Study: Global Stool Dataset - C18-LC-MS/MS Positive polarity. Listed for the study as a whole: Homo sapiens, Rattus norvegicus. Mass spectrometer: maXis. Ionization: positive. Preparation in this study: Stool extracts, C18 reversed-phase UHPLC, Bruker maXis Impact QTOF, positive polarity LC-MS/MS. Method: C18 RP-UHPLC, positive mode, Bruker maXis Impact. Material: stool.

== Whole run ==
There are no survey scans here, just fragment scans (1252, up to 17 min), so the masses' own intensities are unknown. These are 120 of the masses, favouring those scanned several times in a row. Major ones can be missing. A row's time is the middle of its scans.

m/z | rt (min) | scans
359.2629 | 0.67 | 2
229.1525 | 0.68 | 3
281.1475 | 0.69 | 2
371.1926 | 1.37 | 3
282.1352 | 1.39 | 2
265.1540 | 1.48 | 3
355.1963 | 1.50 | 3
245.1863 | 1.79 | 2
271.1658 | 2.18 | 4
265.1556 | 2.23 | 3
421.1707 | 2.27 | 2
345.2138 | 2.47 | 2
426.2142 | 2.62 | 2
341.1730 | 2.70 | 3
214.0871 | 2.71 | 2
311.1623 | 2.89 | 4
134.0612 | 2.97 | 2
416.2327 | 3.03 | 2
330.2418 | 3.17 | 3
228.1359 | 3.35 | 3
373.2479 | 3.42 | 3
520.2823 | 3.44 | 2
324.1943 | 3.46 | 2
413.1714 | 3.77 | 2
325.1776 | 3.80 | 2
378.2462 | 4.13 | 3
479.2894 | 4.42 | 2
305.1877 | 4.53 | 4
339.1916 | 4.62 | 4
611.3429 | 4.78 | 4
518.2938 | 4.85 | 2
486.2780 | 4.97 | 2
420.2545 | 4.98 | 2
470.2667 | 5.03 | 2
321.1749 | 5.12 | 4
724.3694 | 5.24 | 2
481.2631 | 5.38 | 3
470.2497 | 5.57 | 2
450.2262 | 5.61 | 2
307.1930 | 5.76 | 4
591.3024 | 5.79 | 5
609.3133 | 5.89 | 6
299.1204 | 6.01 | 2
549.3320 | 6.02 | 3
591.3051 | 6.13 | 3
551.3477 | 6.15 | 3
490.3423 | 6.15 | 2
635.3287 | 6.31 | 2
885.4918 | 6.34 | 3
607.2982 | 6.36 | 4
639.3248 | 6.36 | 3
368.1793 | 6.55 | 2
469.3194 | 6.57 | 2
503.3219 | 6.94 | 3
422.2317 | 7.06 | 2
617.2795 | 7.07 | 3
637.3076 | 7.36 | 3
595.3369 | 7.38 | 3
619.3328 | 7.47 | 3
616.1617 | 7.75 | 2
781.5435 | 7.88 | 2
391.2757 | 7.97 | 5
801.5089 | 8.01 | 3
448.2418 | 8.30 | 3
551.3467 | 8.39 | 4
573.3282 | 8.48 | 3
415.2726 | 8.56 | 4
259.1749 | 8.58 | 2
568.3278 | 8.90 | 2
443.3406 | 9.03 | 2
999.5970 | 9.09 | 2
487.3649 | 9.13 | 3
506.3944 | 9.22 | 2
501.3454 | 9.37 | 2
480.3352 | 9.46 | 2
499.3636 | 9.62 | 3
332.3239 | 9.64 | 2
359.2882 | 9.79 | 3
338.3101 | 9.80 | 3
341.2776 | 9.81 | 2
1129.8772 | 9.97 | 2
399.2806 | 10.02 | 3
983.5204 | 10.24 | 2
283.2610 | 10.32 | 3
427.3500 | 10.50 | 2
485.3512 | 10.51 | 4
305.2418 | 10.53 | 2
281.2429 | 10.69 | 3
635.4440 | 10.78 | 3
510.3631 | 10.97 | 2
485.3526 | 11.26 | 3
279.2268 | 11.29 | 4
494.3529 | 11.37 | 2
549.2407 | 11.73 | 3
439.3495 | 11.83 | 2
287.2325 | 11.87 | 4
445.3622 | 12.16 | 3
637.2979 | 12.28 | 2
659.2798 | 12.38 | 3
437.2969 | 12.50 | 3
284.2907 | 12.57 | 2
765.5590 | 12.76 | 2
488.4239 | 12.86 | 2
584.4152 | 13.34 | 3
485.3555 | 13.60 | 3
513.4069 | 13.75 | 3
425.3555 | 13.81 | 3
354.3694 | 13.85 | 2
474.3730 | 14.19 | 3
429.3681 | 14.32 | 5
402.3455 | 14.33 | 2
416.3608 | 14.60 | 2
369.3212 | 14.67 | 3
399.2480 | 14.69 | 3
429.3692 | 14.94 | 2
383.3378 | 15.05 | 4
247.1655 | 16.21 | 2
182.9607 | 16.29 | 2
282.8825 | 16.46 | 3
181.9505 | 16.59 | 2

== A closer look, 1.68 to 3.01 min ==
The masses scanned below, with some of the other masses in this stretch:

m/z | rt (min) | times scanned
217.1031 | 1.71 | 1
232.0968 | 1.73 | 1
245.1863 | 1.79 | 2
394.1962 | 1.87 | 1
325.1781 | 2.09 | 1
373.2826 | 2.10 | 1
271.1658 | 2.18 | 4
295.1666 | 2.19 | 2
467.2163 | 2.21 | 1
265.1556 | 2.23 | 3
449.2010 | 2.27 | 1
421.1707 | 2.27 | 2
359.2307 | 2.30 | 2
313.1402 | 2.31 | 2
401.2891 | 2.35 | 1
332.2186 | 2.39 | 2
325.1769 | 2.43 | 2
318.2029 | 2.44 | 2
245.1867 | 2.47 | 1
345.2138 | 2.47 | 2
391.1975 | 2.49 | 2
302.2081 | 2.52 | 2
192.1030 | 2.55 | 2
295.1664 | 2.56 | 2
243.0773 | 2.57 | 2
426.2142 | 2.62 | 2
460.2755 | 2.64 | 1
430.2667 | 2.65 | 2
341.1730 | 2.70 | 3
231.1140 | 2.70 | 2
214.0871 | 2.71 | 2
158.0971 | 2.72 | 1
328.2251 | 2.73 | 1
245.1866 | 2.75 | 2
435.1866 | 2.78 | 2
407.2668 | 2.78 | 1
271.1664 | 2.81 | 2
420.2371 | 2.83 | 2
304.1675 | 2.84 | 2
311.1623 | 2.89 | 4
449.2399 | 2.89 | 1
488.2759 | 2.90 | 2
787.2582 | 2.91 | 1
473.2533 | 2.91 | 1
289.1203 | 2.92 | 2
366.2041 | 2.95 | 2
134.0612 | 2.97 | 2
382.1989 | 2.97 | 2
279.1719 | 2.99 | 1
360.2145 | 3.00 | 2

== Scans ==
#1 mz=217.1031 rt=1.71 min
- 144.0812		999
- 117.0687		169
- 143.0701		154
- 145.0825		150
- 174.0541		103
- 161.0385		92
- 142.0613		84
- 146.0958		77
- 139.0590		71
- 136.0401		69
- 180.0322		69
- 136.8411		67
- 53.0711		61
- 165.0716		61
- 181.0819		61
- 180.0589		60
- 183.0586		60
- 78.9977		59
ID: No formula scored well. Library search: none.

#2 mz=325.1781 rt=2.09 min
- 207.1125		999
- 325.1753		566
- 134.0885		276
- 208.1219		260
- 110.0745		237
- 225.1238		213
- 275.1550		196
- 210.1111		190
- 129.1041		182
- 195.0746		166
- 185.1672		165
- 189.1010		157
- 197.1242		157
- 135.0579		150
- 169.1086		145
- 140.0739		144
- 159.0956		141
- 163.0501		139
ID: Tentative composition C16H25N2O5+. This scan alone may not settle the call. (p = 0.52).
Peak assignments: 325.1753 C16H25N2O5+ (precursor); 225.1238 C11H17N2O3+; 210.1111 C11H16NO3+; 207.1125 C11H15N2O2+; 195.0746 C9H11N2O3+; 189.1010 C11H13N2O+; 163.0501 C8H7N2O2+

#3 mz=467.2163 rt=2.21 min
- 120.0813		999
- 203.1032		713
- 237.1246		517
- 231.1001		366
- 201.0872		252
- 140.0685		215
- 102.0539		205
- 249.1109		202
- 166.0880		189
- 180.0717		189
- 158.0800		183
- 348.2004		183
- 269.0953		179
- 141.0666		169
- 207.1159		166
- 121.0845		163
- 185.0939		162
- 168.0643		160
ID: Fragments with one fitting formula: 120.0813 C8H10N+, 102.0539 C4H8NO2+. Commonly read as 120.0813 (phenylalanine immonium), though other structures fit. No formula scored well. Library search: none.

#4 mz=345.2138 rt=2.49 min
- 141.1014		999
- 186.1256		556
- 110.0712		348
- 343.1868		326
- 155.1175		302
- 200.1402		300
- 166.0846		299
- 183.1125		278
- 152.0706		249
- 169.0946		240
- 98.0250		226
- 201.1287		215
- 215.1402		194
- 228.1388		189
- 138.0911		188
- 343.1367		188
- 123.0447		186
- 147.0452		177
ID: Likely formula C15H28N4O5 ([M+H]+, ion C15H29N4O5+). This scan alone may not settle the call. (p = 0.90).
Candidates for C15H28N4O5 [M+H]+, with the chance of each: Asn-Val-Leu, CC(C)CC(NC(=O)C(NC(=O)C(N)CC(N)=O)C(C)C)C(=O)O (17%); Asn-Val-Ile, CCC(C)C(NC(=O)C(NC(=O)C(N)CC(N)=O)C(C)C)C(=O)O (5%); none of these (78%)
Peak assignments: 215.1402 C10H19N2O3+; 183.1125 C9H15N2O2+; 155.1175 C8H15N2O+; 152.0706 C8H10NO2+; 141.1014 C7H13N2O+; 138.0911 C8H12NO+; 123.0447 C7H7O2+; 110.0712 C5H8N3+

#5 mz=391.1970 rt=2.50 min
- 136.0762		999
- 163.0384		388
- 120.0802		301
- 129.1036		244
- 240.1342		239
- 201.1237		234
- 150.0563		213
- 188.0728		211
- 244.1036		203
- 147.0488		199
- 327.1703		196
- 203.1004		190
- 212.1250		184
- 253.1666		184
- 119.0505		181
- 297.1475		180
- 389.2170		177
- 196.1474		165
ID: Fragments with one fitting formula: 136.0762 C8H10NO+, 120.0802 C8H10N+. Commonly read as 136.0762 (tyrosine immonium), 120.0802 (phenylalanine immonium), though other structures fit. No formula scored well. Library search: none.

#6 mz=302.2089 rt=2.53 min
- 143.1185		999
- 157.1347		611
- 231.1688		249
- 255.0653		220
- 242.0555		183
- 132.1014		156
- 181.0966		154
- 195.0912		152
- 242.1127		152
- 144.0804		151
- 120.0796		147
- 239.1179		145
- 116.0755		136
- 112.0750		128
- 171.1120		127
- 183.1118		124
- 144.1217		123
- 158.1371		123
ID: Tentative composition C14H28N3O4+. This scan alone may not settle the call.

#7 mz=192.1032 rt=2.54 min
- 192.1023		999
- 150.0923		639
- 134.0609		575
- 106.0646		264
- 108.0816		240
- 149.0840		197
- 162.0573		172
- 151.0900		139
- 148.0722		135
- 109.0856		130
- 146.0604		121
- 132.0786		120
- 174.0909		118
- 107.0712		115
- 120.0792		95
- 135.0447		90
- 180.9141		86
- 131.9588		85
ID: Tentative composition C11H14NO2+. (p = 0.59).
Peak assignments: 192.1023 C11H14NO2+ (precursor); 174.0909 C11H12NO+; 150.0923 C9H12NO+; 146.0604 C9H8NO+; 135.0447 C8H7O2+; 134.0609 C8H8NO+; 120.0792 C8H10N+; 108.0816 C7H10N+; 106.0646 C7H8N+

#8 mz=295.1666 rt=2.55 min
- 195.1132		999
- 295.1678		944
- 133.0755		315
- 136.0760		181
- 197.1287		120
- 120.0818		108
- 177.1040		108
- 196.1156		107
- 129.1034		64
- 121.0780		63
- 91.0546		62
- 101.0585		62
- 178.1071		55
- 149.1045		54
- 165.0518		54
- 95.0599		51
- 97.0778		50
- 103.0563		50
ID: Fragments with one fitting formula: 95.0599 C5H7N2+, 91.0546 C7H7+. Ranked ion formulas (unconfirmed): C12H27N2O4S+ 0.39; C15H23N2O4+ 0.13. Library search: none.

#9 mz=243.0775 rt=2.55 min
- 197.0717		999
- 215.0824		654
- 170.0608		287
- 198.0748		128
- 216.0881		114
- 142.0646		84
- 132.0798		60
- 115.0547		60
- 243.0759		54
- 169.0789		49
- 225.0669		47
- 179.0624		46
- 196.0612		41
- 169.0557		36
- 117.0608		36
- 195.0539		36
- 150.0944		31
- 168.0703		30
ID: Reads as calcium adduct ion (CaC10H16N2ONa+). (p = 0.69)

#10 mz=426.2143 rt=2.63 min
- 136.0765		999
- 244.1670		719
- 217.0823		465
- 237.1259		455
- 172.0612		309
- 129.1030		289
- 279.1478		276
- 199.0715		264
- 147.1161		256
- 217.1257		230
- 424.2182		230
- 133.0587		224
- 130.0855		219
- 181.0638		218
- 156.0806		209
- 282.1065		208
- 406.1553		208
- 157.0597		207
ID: Fragments with one fitting formula: 156.0806 C11H10N+, 136.0765 C8H10NO+, 129.1030 C6H13N2O+. Commonly read as 136.0765 (tyrosine immonium), though other structures fit. No formula scored well. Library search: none.

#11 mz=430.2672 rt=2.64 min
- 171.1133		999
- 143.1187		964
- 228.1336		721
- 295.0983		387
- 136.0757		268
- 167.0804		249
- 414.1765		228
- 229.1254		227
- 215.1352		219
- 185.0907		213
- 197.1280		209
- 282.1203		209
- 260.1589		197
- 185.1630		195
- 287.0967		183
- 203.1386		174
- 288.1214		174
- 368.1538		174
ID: Fragments with one fitting formula: 143.1187 C7H15N2O+. No formula scored well. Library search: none.

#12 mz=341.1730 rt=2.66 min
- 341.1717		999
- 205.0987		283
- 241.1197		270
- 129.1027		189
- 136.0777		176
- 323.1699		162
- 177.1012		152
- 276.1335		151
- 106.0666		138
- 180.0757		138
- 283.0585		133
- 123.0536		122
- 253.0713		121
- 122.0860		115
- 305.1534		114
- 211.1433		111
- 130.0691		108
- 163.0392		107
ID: Tentative composition C16H25N2O6+. This scan alone may not settle the call. (p = 0.74).
Peak assignments: 341.1717 C16H25N2O6+ (precursor); 253.0713 C12H13O6+; 241.1197 C11H17N2O4+; 211.1433 C11H19N2O2+; 177.1012 C10H13N2O+; 163.0392 C9H7O3+; 129.1027 C6H13N2O+

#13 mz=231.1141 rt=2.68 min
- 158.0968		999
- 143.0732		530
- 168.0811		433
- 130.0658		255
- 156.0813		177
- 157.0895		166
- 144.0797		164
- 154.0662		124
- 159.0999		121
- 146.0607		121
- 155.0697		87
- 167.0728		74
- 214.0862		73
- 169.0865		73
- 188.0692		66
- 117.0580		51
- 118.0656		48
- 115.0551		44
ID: [M+H]+, C13H14N2O2, CC1NC(C(=O)O)Cc2c1[nH]c1ccccc21, Tetrahydroharman-3-carboxylic acid [level 2].
Peak assignments: 214.0862 C13H12NO2+; 188.0692 C11H10NO2+; 168.0811 C12H10N+; 158.0968 C11H12N+; 156.0813 C11H10N+; 146.0607 C9H8NO+; 144.0797 C10H10N+; 130.0658 C9H8N+ indolylmethyl (quinolinium); 118.0656 C8H8N+

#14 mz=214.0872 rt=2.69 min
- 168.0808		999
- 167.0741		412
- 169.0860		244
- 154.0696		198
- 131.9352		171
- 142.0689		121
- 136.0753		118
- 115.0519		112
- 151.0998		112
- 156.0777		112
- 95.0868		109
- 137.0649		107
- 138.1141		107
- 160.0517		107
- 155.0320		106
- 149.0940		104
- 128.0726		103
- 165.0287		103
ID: Comes out with scan 13, and the two masses fit one molecule, C13H14N2O2, as [M+H]+ there and [M+H-NH3]+ here. So this ion is probably C13H12NO2+.

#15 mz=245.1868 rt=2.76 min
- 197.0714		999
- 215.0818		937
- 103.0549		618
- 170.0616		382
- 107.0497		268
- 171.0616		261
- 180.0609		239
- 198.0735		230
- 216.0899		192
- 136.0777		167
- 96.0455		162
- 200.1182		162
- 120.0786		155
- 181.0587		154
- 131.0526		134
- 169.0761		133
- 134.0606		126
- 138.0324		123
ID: Tentative composition C12H25N2O3+. This scan alone may not settle the call. Much of the strong signal is not assigned to this ion.

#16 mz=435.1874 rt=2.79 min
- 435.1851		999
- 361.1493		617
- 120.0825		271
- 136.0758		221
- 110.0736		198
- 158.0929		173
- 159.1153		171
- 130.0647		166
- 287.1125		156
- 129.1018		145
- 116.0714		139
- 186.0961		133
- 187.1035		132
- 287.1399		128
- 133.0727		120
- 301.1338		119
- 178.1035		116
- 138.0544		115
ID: Fragments with one fitting formula: 130.0647 C9H8N+, 116.0714 C5H10NO2+. Commonly read as 130.0647 (indole methylene), though other structures fit. No formula scored well. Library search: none.

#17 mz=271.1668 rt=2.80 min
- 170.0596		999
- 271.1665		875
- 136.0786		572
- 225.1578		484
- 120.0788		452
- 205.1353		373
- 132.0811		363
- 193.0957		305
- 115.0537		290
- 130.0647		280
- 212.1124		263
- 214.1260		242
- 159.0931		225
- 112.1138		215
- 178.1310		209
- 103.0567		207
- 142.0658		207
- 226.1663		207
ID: Fragments with one fitting formula: 115.0537 C9H7+. No formula scored well. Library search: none.

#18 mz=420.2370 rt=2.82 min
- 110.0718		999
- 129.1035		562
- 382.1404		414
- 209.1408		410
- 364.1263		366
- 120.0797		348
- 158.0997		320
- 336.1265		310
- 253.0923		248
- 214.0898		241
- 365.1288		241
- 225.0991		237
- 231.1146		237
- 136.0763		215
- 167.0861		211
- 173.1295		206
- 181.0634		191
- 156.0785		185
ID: Fragments with one fitting formula: 136.0763 C8H10NO+. Commonly read as 136.0763 (tyrosine immonium), though other structures fit. No formula scored well. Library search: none.

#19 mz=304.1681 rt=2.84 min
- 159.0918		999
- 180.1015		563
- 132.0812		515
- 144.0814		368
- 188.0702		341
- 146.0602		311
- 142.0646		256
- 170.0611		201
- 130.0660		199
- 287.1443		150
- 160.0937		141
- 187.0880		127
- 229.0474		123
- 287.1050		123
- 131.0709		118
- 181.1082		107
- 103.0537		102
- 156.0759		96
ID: Tentatively Val-trp, CC(C)C(N)C(=O)NC(Cc1c[nH]c2ccccc12)C(=O)O or a related isomer (C16H21N3O3, [M+H]+). This scan alone may not settle the call. (p = 0.66).
Candidates for C16H21N3O3 [M+H]+, with the chance of each: Val-trp, CC(C)C(N)C(=O)NC(Cc1c[nH]c2ccccc12)C(=O)O (25%); tryptophylvaline, CC(C)C(NC(=O)C(N)Cc1c[nH]c2ccccc12)C(=O)O (9%); 2-(2-aminopentanoylamino)-3-(1H-indol-3-yl)propanoic acid, CCCC(N)C(=O)NC(Cc1c[nH]c2ccccc12)C(=O)O (3%); none of these (63%)
Peak assignments: 188.0702 C11H10NO2+; 180.1015 C10H14NO2+; 159.0918 C10H11N2+; 156.0759 C6H10N3O2+; 146.0602 C9H8NO+; 144.0814 C10H10N+; 142.0646 C10H8N+; 132.0812 C9H10N+; 131.0709 C6H11O3+; 130.0660 C9H8N+; 103.0537 C8H7+

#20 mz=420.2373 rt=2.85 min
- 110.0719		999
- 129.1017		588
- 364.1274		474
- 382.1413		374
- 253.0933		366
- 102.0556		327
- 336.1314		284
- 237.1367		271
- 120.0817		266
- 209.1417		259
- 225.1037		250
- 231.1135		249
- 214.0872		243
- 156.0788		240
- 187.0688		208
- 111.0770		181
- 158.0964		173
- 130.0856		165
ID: Fragments with one fitting formula: 158.0964 C11H12N+, 120.0817 C8H10N+, 102.0556 C4H8NO2+. Commonly read as 120.0817 (phenylalanine immonium), though other structures fit. No formula scored well. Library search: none.

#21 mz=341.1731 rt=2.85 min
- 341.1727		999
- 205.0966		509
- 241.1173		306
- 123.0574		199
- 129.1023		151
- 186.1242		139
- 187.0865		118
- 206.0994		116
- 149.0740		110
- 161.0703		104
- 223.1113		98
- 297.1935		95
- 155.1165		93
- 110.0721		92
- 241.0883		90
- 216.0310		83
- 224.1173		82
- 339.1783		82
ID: Likely formula C16H24N2O6 ([M+H]+, ion C16H25N2O6+). This scan alone may not settle the call. (p = 0.76).
Peak assignments: 341.1727 C16H25N2O6+ (precursor); 241.1173 C11H17N2O4+; 205.0966 C11H13N2O2+; 187.0865 C11H11N2O+; 161.0703 C9H9N2O+; 155.1165 C8H15N2O+; 129.1023 C6H13N2O+

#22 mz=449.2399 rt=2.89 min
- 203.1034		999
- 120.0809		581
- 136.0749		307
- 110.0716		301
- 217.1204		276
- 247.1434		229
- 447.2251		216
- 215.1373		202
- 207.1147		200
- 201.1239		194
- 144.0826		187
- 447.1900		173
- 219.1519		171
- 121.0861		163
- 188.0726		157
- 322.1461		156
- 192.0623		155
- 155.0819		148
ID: Fragments with one fitting formula: 120.0809 C8H10N+. Commonly read as 120.0809 (phenylalanine immonium), though other structures fit. No formula scored well. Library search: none.

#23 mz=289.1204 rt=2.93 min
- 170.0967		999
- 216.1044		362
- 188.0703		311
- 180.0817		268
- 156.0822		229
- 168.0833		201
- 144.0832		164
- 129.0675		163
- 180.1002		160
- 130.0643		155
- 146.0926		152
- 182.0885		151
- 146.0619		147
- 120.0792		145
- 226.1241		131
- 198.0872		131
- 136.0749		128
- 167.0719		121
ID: Likely formula C15H16N2O4 ([M+H]+, ion C15H17N2O4+). This scan alone may not settle the call. (p = 0.91).
Candidates for C15H16N2O4 [M+H]+, with the chance of each: O=C(O)CCC1NC(C(=O)O)Cc2c1[nH]c1ccccc21 (44%); O=C(O)CCC1(C(=O)O)NCCc2c1[nH]c1ccccc21 (8%); none of these (48%)
Peak assignments: 188.0703 C11H10NO2+; 180.1002 C10H14NO2+; 180.0817 C13H10N+; 170.0967 C12H12N+; 136.0749 C8H10NO+; 130.0643 C9H8N+; 120.0792 C8H10N+

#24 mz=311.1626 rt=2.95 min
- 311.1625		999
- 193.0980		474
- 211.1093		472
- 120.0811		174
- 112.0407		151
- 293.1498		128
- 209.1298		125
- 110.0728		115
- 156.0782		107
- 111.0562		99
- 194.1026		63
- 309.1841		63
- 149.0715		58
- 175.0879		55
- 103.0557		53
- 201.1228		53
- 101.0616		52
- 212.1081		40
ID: Fragments with one fitting formula: 120.0811 C8H10N+, 111.0562 C5H7N2O+. Commonly read as 120.0811 (phenylalanine immonium), though other structures fit. No formula scored well. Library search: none.

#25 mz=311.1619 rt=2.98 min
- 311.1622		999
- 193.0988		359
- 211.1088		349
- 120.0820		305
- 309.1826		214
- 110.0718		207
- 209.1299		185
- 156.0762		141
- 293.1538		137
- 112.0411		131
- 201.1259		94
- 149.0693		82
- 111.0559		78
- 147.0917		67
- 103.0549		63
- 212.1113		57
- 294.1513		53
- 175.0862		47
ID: Fragments with one fitting formula: 111.0559 C5H7N2O+, 103.0549 C8H7+. No formula scored well. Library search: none.

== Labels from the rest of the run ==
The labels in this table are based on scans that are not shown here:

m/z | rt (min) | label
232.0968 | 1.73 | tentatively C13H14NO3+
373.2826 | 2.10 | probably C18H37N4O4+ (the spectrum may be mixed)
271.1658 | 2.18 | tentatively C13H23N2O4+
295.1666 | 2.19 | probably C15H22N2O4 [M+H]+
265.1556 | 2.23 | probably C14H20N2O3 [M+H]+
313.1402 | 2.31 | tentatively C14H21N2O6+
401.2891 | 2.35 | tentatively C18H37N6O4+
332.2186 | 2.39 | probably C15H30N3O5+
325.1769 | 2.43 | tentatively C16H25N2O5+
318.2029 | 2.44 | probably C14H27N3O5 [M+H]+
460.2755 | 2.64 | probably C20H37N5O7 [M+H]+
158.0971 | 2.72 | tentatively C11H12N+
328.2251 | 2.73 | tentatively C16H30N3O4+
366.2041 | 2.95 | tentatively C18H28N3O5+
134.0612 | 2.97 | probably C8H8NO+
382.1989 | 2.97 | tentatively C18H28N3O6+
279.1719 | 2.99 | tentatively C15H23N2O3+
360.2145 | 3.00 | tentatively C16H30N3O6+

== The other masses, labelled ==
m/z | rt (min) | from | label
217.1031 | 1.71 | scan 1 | not assigned
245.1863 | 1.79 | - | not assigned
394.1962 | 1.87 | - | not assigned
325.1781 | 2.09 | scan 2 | tentatively C16H25N2O5+
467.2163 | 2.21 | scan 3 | not assigned
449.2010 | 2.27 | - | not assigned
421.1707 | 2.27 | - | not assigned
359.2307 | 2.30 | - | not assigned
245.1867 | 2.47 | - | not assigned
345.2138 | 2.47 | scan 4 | probably C15H28N4O5 [M+H]+
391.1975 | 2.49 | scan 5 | not assigned
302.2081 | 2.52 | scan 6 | tentatively C14H28N3O4+
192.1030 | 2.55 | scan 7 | tentatively C11H14NO2+
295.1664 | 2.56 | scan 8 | not assigned
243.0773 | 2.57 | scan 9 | probably a calcium adduct ion
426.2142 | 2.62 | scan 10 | not assigned
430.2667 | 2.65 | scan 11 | not assigned
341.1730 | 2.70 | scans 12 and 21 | probably C16H24N2O6 [M+H]+
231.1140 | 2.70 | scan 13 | putatively Tetrahydroharman-3-carboxylic acid, C13H14N2O2 [M+H]+
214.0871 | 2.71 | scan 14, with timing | probably [M+H-NH3]+ of the molecule that gives 231.1140 (putatively Tetrahydroharman-3-carboxylic acid)
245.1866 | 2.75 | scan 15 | tentatively C12H25N2O3+ (the spectrum may be mixed)
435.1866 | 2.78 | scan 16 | not assigned
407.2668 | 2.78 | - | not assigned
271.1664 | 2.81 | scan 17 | not assigned
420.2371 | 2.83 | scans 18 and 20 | not assigned
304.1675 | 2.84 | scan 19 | tentatively Val-trp or an isomer, C16H21N3O3 [M+H]+
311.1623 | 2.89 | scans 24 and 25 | not assigned
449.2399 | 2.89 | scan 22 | not assigned
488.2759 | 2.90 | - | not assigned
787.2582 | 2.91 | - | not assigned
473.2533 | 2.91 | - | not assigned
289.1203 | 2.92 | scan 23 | probably C15H16N2O4 [M+H]+

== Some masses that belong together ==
- At 2.70 min, 2 masses probably come from one molecule, putatively Tetrahydroharman-3-carboxylic acid (C13H14N2O2): 231.1140 [M+H]+ and 214.0871 [M+H-NH3]+.